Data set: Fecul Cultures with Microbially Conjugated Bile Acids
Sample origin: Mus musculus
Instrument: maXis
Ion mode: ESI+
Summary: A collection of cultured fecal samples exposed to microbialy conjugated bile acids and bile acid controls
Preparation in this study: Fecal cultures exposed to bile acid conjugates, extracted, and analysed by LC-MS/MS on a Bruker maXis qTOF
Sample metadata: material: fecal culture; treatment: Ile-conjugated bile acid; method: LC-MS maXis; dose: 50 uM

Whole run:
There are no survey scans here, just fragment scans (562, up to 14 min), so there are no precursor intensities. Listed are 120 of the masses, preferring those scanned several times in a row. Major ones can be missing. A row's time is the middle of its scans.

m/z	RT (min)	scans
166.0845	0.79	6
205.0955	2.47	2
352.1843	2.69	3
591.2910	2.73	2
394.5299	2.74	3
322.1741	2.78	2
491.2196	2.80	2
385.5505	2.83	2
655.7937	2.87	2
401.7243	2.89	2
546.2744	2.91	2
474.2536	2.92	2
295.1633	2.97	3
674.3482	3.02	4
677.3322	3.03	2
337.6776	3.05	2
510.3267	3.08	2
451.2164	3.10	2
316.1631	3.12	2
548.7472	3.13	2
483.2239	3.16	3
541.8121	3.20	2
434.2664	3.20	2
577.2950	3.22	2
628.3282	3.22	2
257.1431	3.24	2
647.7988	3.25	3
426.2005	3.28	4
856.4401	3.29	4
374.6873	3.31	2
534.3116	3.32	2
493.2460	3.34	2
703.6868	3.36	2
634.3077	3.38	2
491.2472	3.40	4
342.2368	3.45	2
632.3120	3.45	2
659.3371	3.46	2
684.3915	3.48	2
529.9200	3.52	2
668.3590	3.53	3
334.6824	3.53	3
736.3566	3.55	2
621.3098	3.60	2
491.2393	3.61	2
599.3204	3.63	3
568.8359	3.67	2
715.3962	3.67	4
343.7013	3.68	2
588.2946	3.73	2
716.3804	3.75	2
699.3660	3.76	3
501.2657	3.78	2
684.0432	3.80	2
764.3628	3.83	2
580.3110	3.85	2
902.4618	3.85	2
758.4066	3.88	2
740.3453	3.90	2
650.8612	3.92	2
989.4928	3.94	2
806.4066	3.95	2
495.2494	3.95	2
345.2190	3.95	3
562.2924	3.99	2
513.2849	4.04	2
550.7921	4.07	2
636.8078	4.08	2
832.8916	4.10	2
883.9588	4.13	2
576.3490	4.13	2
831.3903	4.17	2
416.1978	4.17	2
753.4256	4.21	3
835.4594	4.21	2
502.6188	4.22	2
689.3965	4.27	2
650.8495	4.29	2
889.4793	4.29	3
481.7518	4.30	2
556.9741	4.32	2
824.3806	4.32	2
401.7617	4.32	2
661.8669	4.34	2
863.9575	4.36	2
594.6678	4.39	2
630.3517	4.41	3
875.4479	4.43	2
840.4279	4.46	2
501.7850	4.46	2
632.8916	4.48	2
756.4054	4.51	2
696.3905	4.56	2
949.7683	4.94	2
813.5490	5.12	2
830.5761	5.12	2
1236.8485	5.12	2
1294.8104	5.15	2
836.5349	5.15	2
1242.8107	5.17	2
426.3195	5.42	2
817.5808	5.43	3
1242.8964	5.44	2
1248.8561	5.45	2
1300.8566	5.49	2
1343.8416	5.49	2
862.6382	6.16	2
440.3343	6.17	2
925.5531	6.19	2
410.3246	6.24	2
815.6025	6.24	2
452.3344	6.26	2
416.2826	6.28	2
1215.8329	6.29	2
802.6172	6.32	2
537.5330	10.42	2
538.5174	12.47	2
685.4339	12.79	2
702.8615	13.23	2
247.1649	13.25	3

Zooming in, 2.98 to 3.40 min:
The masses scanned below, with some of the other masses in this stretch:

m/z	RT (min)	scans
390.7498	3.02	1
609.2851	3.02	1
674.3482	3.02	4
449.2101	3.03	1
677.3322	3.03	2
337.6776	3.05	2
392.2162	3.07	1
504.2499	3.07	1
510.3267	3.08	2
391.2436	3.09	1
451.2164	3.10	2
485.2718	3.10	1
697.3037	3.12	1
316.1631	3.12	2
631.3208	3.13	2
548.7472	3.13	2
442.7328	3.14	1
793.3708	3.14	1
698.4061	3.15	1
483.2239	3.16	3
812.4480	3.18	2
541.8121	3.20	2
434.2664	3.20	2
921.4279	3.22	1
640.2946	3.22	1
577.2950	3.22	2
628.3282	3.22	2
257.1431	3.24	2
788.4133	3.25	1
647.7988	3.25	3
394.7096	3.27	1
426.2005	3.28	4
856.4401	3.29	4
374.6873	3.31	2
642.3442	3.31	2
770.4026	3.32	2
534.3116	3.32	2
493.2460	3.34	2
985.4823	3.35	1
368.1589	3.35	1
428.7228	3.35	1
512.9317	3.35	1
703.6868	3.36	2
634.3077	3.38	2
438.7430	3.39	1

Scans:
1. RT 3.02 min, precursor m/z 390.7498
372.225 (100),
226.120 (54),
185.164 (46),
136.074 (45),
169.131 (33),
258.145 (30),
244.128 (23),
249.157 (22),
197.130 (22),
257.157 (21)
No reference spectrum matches. Formula: undetermined.

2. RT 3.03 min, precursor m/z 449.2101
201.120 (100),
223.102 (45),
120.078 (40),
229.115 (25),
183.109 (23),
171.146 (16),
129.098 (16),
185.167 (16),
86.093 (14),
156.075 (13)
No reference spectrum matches. Formula: undetermined.

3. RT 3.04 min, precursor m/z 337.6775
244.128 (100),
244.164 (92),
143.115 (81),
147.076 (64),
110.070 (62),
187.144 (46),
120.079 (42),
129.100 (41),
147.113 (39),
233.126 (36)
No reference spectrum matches. Formula: undetermined.

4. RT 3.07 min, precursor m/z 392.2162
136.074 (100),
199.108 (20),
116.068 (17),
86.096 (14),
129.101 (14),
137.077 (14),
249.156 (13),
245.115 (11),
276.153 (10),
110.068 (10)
C20H30N3O5+; most likely C20H29N3O5 as [M+H]+. No structure assigned. A better scan would help confirm this.
Peak assignments:
86.096 C5H12N+
116.068 C5H10NO2+
129.101 C6H13N2O+
136.074 C8H10NO+
245.115 C15H17O3+
249.156 C14H21N2O2+
276.153 C11H22N3O5+
Ranked candidates for C20H29N3O5 [M+H]+:
Tyr-Ile-Pro, CCC(C)C(NC(=O)C(N)Cc1ccc(O)cc1)C(=O)N1CCCC1C(=O)O (6%)
Leu-Tyr-Pro, CC(C)CC(N)C(=O)NC(Cc1ccc(O)cc1)C(=O)N1CCCC1C(=O)O (4%)
Tyr-Leu-Pro, CC(C)CC(NC(=O)C(N)Cc1ccc(O)cc1)C(=O)N1CCCC1C(=O)O (4%)
Ile-Tyr-Pro, CCC(C)C(N)C(=O)NC(Cc1ccc(O)cc1)C(=O)N1CCCC1C(=O)O (3%)
none of these (83%)

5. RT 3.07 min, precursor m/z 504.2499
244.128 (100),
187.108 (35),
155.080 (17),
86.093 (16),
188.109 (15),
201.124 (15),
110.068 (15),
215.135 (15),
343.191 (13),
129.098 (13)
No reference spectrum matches. Formula: undetermined.

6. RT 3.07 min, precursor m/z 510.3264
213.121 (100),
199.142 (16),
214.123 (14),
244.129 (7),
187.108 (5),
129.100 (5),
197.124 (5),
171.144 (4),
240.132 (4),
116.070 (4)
Likely CC(C)C(N)C(=O)NC(C(=O)NC(C(=O)N1CCCC1C(=O)N1CCCC1C(=O)O)C(C)C)C(C)C or a close isomer (C25H43N5O6, [M+H]+). Likely class: Polypeptides.
Peak assignments:
199.142 C10H19N2O2+
213.121 C10H17N2O3+

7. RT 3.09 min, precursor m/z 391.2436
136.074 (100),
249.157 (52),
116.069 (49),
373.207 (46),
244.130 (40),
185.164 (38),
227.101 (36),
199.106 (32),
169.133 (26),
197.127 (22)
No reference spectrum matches. Formula: undetermined. By mass alone: 169.133 C9H17N2O+, 116.069 C5H10NO2+.

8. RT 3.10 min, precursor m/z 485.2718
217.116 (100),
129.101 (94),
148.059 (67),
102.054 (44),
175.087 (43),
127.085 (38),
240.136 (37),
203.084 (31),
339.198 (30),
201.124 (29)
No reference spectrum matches. Formula: undetermined. By mass alone: 102.054 C4H8NO2+.

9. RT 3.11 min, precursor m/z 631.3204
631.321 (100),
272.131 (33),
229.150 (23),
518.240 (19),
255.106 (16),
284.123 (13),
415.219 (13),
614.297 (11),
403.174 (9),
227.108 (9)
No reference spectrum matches. Formula: undetermined.

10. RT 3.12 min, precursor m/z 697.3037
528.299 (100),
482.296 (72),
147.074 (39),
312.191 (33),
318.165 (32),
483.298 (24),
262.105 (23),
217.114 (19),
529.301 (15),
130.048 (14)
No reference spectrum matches. Formula: undetermined. By mass alone: 147.074 C5H11N2O3+, 130.048 C5H8NO3+.

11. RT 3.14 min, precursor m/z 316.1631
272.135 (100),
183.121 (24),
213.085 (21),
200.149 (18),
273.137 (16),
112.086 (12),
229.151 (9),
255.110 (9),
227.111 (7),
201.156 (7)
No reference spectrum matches. Tentative formulas, best first: C17H22N3O3+ 0.13.

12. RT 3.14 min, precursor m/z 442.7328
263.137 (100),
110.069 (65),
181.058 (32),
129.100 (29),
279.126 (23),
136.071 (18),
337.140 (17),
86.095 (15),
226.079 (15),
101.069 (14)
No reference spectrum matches. Formula: undetermined. By mass alone: 86.095 C5H12N+.

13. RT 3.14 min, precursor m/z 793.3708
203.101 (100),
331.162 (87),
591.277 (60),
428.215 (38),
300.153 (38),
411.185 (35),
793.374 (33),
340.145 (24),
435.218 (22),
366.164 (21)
Best ion formula, uncertain: C35H53N8O13+.

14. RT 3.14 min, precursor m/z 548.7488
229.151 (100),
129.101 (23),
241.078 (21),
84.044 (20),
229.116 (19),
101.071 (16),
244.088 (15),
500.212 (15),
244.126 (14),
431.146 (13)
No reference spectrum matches. Formula: undetermined. By mass alone: 101.071 C4H9N2O+, 84.044 C4H6NO+.

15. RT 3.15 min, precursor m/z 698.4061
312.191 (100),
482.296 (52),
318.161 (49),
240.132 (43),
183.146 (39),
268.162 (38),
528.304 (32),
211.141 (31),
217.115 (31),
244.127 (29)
C32H56N7O10+; most likely C32H55N7O10 as [M+H]+. No structure assigned. A better scan would help confirm this.
Peak assignments:
211.141 C11H19N2O2+
217.115 C9H17N2O4+
240.132 C11H18N3O3+
268.162 C13H22N3O3+
482.296 C23H40N5O6+
528.304 C29H42N3O6+

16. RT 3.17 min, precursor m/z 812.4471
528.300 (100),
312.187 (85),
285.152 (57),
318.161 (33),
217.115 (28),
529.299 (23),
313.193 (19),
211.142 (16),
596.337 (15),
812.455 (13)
C36H62N9O12+; most likely C36H61N9O12 as [M+H]+. No structure assigned.
Peak assignments:
211.142 C11H19N2O2+

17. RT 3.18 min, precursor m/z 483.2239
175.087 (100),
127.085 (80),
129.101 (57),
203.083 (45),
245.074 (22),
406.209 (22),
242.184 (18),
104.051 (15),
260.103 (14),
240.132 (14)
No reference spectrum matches. Formula: undetermined.

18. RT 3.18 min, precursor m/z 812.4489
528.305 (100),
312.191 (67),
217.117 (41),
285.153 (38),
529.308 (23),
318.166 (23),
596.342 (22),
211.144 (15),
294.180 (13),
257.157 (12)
C36H62N9O12+; most likely C36H61N9O12 as [M+H]+. No structure assigned.
Peak assignments:
211.144 C11H19N2O2+

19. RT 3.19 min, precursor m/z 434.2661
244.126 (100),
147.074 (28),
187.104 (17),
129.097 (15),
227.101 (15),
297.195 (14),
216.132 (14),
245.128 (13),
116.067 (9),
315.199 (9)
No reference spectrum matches. Formula: undetermined.

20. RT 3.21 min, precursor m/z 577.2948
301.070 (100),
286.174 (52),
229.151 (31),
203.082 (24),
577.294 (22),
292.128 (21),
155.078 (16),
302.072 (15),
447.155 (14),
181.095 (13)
C27H41N6O8+; most likely C27H40N6O8 as [M+H]+. No structure assigned. Likely class: Polypeptides.
Peak assignments:
155.078 C5H9N5O+•
181.095 C9H13N2O2+
286.174 C13H24N3O4+
292.128 C14H18N3O4+
447.155 C19H23N6O7+
577.294 precursor
Ranked candidates for C27H40N6O8 [M+H]+:
CC(C)CC(NC(=O)C1CCCN1C(=O)CNC(=O)C(CCC(N)=O)NC(=O)C(N)Cc1ccc(O)cc1)C(=O)O (in silico) (8%)
CCC(C)C(NC(=O)C1CCCN1C(=O)CNC(=O)C(CCC(N)=O)NC(=O)C(N)Cc1ccc(O)cc1)C(=O)O (in silico) (3%)
none of these (89%)

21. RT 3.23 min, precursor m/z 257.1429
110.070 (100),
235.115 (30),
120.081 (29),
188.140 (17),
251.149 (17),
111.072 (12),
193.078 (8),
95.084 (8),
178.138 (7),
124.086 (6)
Best ion formula, uncertain: C11H21N4OS+. This spectrum alone may not be enough to confirm it.

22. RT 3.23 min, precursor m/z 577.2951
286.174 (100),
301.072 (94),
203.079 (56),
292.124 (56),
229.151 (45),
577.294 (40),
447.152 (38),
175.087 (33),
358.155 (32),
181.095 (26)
C27H41N6O8+; most likely C27H40N6O8 as [M+H]+. No structure assigned. Likely class: Polypeptides.
Peak assignments:
181.095 C9H13N2O2+
203.079 C11H11N2O2+
286.174 C13H24N3O4+
292.124 C9H18N5O6+
358.155 C15H24N3O7+
Ranked candidates for C27H40N6O8 [M+H]+:
CC(C)CC(NC(=O)C1CCCN1C(=O)CNC(=O)C(CCC(N)=O)NC(=O)C(N)Cc1ccc(O)cc1)C(=O)O (in silico) (8%)
CCC(C)C(NC(=O)C1CCCN1C(=O)CNC(=O)C(CCC(N)=O)NC(=O)C(N)Cc1ccc(O)cc1)C(=O)O (in silico) (3%)
none of these (89%)

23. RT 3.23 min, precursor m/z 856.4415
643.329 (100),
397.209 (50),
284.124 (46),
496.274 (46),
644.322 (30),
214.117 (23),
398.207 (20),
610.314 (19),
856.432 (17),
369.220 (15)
C37H62N9O14+; most likely C37H61N9O14 as [M+H]+. No structure assigned. Likely class: Carboxylic acids and derivatives. A better scan would help confirm this.
Peak assignments:
214.117 C9H16N3O3+
856.432 precursor

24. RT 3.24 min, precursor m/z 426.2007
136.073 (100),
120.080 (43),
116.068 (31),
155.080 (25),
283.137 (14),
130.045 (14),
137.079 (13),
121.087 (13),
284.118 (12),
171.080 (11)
[M+H]+ of C23H27N3O5; a weak lead is Phe-Tyr-Pro, NC(Cc1ccccc1)C(=O)NC(Cc1ccc(O)cc1)C(=O)N1CCCC1C(=O)O or something close to it. Likely class: Carboxylic acids and derivatives.
Peak assignments:
120.080 C8H10N+
121.087 C8H11N+•
136.073 C8H10NO+
155.080 C7H11N2O2+
283.137 C14H21NO5+•
284.118 C21H16O+•

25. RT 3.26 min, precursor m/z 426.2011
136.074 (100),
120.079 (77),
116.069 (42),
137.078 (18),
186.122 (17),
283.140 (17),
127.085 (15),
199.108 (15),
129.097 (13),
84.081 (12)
[M+H]+ of C23H27N3O5; a weak lead is Phe-Tyr-Pro, NC(Cc1ccccc1)C(=O)NC(Cc1ccc(O)cc1)C(=O)N1CCCC1C(=O)O or something close to it. Likely class: Carboxylic acids and derivatives.
Peak assignments:
84.081 C5H10N+
116.069 C5H10NO2+
120.079 C8H10N+
127.085 C6H11N2O+
136.074 C8H10NO+
186.122 C8H16N3O2+
199.108 C12H13N3+•
283.140 C17H19N2O2+

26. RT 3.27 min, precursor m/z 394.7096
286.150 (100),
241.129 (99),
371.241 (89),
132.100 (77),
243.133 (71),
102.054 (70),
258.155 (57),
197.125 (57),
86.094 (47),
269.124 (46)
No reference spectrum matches. Formula: undetermined. By mass alone: 102.054 C4H8NO2+, 86.094 C5H12N+.

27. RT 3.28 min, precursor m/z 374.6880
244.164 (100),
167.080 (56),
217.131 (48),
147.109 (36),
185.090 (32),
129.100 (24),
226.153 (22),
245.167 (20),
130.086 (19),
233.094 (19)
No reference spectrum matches. Formula: undetermined. By mass alone: 130.086 C6H12NO2+.

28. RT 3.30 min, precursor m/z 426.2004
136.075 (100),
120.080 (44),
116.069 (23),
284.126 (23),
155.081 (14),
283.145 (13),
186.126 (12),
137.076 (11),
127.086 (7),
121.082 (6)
[M+H]+ of C23H27N3O5; a weak lead is Phe-Tyr-Pro, NC(Cc1ccccc1)C(=O)NC(Cc1ccc(O)cc1)C(=O)N1CCCC1C(=O)O or something close to it. Likely class: Carboxylic acids and derivatives.
Peak assignments:
116.069 C5H10NO2+
120.080 C8H10N+
127.086 C6H11N2O+
136.075 C8H10NO+
155.081 C7H11N2O2+
186.126 C13H16N+
283.145 C22H19+
284.126 C17H18NO3+

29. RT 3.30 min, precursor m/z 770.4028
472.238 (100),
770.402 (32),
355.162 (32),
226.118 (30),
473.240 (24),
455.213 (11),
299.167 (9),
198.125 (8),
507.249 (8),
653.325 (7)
Best ion formula, uncertain: C33H56N9O12+.
Peak assignments:
198.125 C14H16N+
770.402 precursor

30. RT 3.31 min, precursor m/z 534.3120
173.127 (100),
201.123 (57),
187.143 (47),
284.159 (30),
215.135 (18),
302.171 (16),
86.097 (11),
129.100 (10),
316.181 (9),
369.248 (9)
Best ion formula, uncertain: C23H44N5O9+.
Peak assignments:
129.100 C6H13N2O+
173.127 C8H17N2O2+
187.143 C9H19N2O2+
201.123 C12H15N3+•
316.181 C9H26N5O7+

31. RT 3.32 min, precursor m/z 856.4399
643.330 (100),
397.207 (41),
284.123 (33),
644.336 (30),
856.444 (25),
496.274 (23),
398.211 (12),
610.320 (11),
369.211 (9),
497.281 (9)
C37H62N9O14+; most likely C37H61N9O14 as [M+H]+. No structure assigned. Likely class: Carboxylic acids and derivatives.
Ranked candidates for C37H61N9O14 [M+H]+:
CCC(C)C(NC(=O)C(CCC(=O)O)NC(=O)CNC(=O)C1CCCN1C(=O)C(NC(=O)C(N)CC(N)=O)C(C)C)C(=O)NC(C(=O)NC(CCC(=O)O)C(=O)O)C(C)C (in silico) (7%)
CC(C)CC(NC(=O)C(CCC(=O)O)NC(=O)CNC(=O)C1CCCN1C(=O)C(NC(=O)C(N)CC(N)=O)C(C)C)C(=O)NC(C(=O)NC(CCC(=O)O)C(=O)O)C(C)C (in silico) (4%)
none of these (89%)

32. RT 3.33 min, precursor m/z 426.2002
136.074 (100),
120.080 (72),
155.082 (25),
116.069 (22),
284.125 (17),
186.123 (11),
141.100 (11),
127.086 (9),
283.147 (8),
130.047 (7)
[M+H]+ of C23H27N3O5; a weak lead is Phe-Tyr-Pro, NC(Cc1ccccc1)C(=O)NC(Cc1ccc(O)cc1)C(=O)N1CCCC1C(=O)O or something close to it. Likely class: Carboxylic acids and derivatives.
Peak assignments:
116.069 C5H10NO2+
120.080 C8H10N+
127.086 C6H11N2O+
136.074 C8H10NO+
186.123 C8H16N3O2+
283.147 C22H19+
284.125 C17H18NO3+

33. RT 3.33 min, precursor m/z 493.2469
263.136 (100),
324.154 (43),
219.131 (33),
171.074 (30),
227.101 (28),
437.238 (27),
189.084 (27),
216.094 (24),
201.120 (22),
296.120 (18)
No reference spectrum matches. Formula: undetermined.

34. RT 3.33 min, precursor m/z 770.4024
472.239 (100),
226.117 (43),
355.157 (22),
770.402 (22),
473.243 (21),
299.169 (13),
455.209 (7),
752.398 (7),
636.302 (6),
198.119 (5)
Best ion formula, uncertain: C33H56N9O12+.
Peak assignments:
226.117 C10H16N3O3+
770.402 precursor

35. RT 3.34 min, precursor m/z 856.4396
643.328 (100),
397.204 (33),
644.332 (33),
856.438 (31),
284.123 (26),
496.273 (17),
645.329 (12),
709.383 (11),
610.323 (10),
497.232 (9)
C37H62N9O14+; most likely C37H61N9O14 as [M+H]+. No structure assigned. Likely class: Carboxylic acids and derivatives.
Ranked candidates for C37H61N9O14 [M+H]+:
CCC(C)C(NC(=O)C(CCC(=O)O)NC(=O)CNC(=O)C1CCCN1C(=O)C(NC(=O)C(N)CC(N)=O)C(C)C)C(=O)NC(C(=O)NC(CCC(=O)O)C(=O)O)C(C)C (in silico) (7%)
CC(C)CC(NC(=O)C(CCC(=O)O)NC(=O)CNC(=O)C1CCCN1C(=O)C(NC(=O)C(N)CC(N)=O)C(C)C)C(=O)NC(C(=O)NC(CCC(=O)O)C(=O)O)C(C)C (in silico) (4%)
none of these (89%)

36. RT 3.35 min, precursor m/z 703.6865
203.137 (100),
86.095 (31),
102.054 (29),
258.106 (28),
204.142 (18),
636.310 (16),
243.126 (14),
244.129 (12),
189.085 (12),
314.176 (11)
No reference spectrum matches. Formula: undetermined. By mass alone: 102.054 C4H8NO2+, 86.095 C5H12N+.

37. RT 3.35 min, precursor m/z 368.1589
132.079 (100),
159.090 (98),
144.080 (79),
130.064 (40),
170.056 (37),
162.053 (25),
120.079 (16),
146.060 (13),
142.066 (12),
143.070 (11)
Likely Tryptophyltyrosine, NC(Cc1c[nH]c2ccccc12)C(=O)NC(Cc1ccc(O)cc1)C(=O)O or a close isomer (C20H21N3O4, [M+H]+). Likely class: Carboxylic acids and derivatives.
Peak assignments:
120.079 C8H10N+
130.064 C9H8N+
132.079 C9H10N+
143.070 C7H11O3+
144.080 C10H10N+
159.090 C10H11N2+
162.053 C9H8NO2+
170.056 C8H10O4+•

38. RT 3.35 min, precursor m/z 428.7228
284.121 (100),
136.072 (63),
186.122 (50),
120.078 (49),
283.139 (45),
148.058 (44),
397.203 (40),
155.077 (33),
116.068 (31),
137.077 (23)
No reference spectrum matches. Formula: undetermined.

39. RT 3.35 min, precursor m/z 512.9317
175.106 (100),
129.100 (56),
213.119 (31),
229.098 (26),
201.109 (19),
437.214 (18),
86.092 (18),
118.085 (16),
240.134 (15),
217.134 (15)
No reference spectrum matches. Formula: undetermined. By mass alone: 118.085 C5H12NO2+.

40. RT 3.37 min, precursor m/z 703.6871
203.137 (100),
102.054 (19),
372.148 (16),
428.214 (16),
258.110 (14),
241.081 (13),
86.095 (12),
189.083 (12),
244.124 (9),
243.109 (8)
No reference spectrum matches. Formula: undetermined. By mass alone: 102.054 C4H8NO2+, 86.095 C5H12N+.

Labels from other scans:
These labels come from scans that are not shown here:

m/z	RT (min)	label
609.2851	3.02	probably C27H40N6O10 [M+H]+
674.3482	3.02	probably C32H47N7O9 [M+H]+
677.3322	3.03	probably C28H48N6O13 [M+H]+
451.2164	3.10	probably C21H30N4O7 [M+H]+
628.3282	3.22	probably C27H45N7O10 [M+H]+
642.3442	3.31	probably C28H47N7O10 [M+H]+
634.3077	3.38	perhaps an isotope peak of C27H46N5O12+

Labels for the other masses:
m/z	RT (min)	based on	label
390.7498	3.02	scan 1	unassigned
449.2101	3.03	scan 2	unassigned
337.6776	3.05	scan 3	unassigned
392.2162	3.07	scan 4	probably C20H29N3O5 [M+H]+
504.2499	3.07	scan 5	unassigned
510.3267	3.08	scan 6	likely CC(C)C(N)C(=O)NC(C(=O)NC(C(=O)N1CCCC1C(=O)N1CCCC1C(=O)O)C(C)C)C(C)C or an isomer, C25H43N5O6 [M+H]+
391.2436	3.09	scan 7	unassigned
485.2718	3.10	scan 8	unassigned
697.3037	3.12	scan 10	unassigned
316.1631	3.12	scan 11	unassigned
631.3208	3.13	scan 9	unassigned
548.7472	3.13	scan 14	unassigned
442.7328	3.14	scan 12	unassigned
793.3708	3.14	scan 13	tentatively C35H53N8O13+
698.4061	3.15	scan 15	probably C32H55N7O10 [M+H]+
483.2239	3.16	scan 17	unassigned
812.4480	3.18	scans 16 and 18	probably C36H61N9O12 [M+H]+
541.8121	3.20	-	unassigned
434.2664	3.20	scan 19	unassigned
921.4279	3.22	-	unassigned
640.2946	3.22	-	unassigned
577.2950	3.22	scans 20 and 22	probably C27H40N6O8 [M+H]+
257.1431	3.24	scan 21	tentatively C11H21N4OS+
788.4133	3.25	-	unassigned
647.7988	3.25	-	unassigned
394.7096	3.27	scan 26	unassigned
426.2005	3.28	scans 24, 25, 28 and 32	tentatively Phe-Tyr-Pro or an isomer, C23H27N3O5 [M+H]+
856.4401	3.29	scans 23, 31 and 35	probably C37H61N9O14 [M+H]+
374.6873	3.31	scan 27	unassigned
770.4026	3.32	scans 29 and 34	tentatively C33H56N9O12+
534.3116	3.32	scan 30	tentatively C23H44N5O9+
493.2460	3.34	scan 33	unassigned
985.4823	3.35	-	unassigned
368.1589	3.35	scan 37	likely Tryptophyltyrosine or an isomer, C20H21N3O4 [M+H]+
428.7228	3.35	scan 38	unassigned
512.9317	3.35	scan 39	unassigned
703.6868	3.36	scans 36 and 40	unassigned
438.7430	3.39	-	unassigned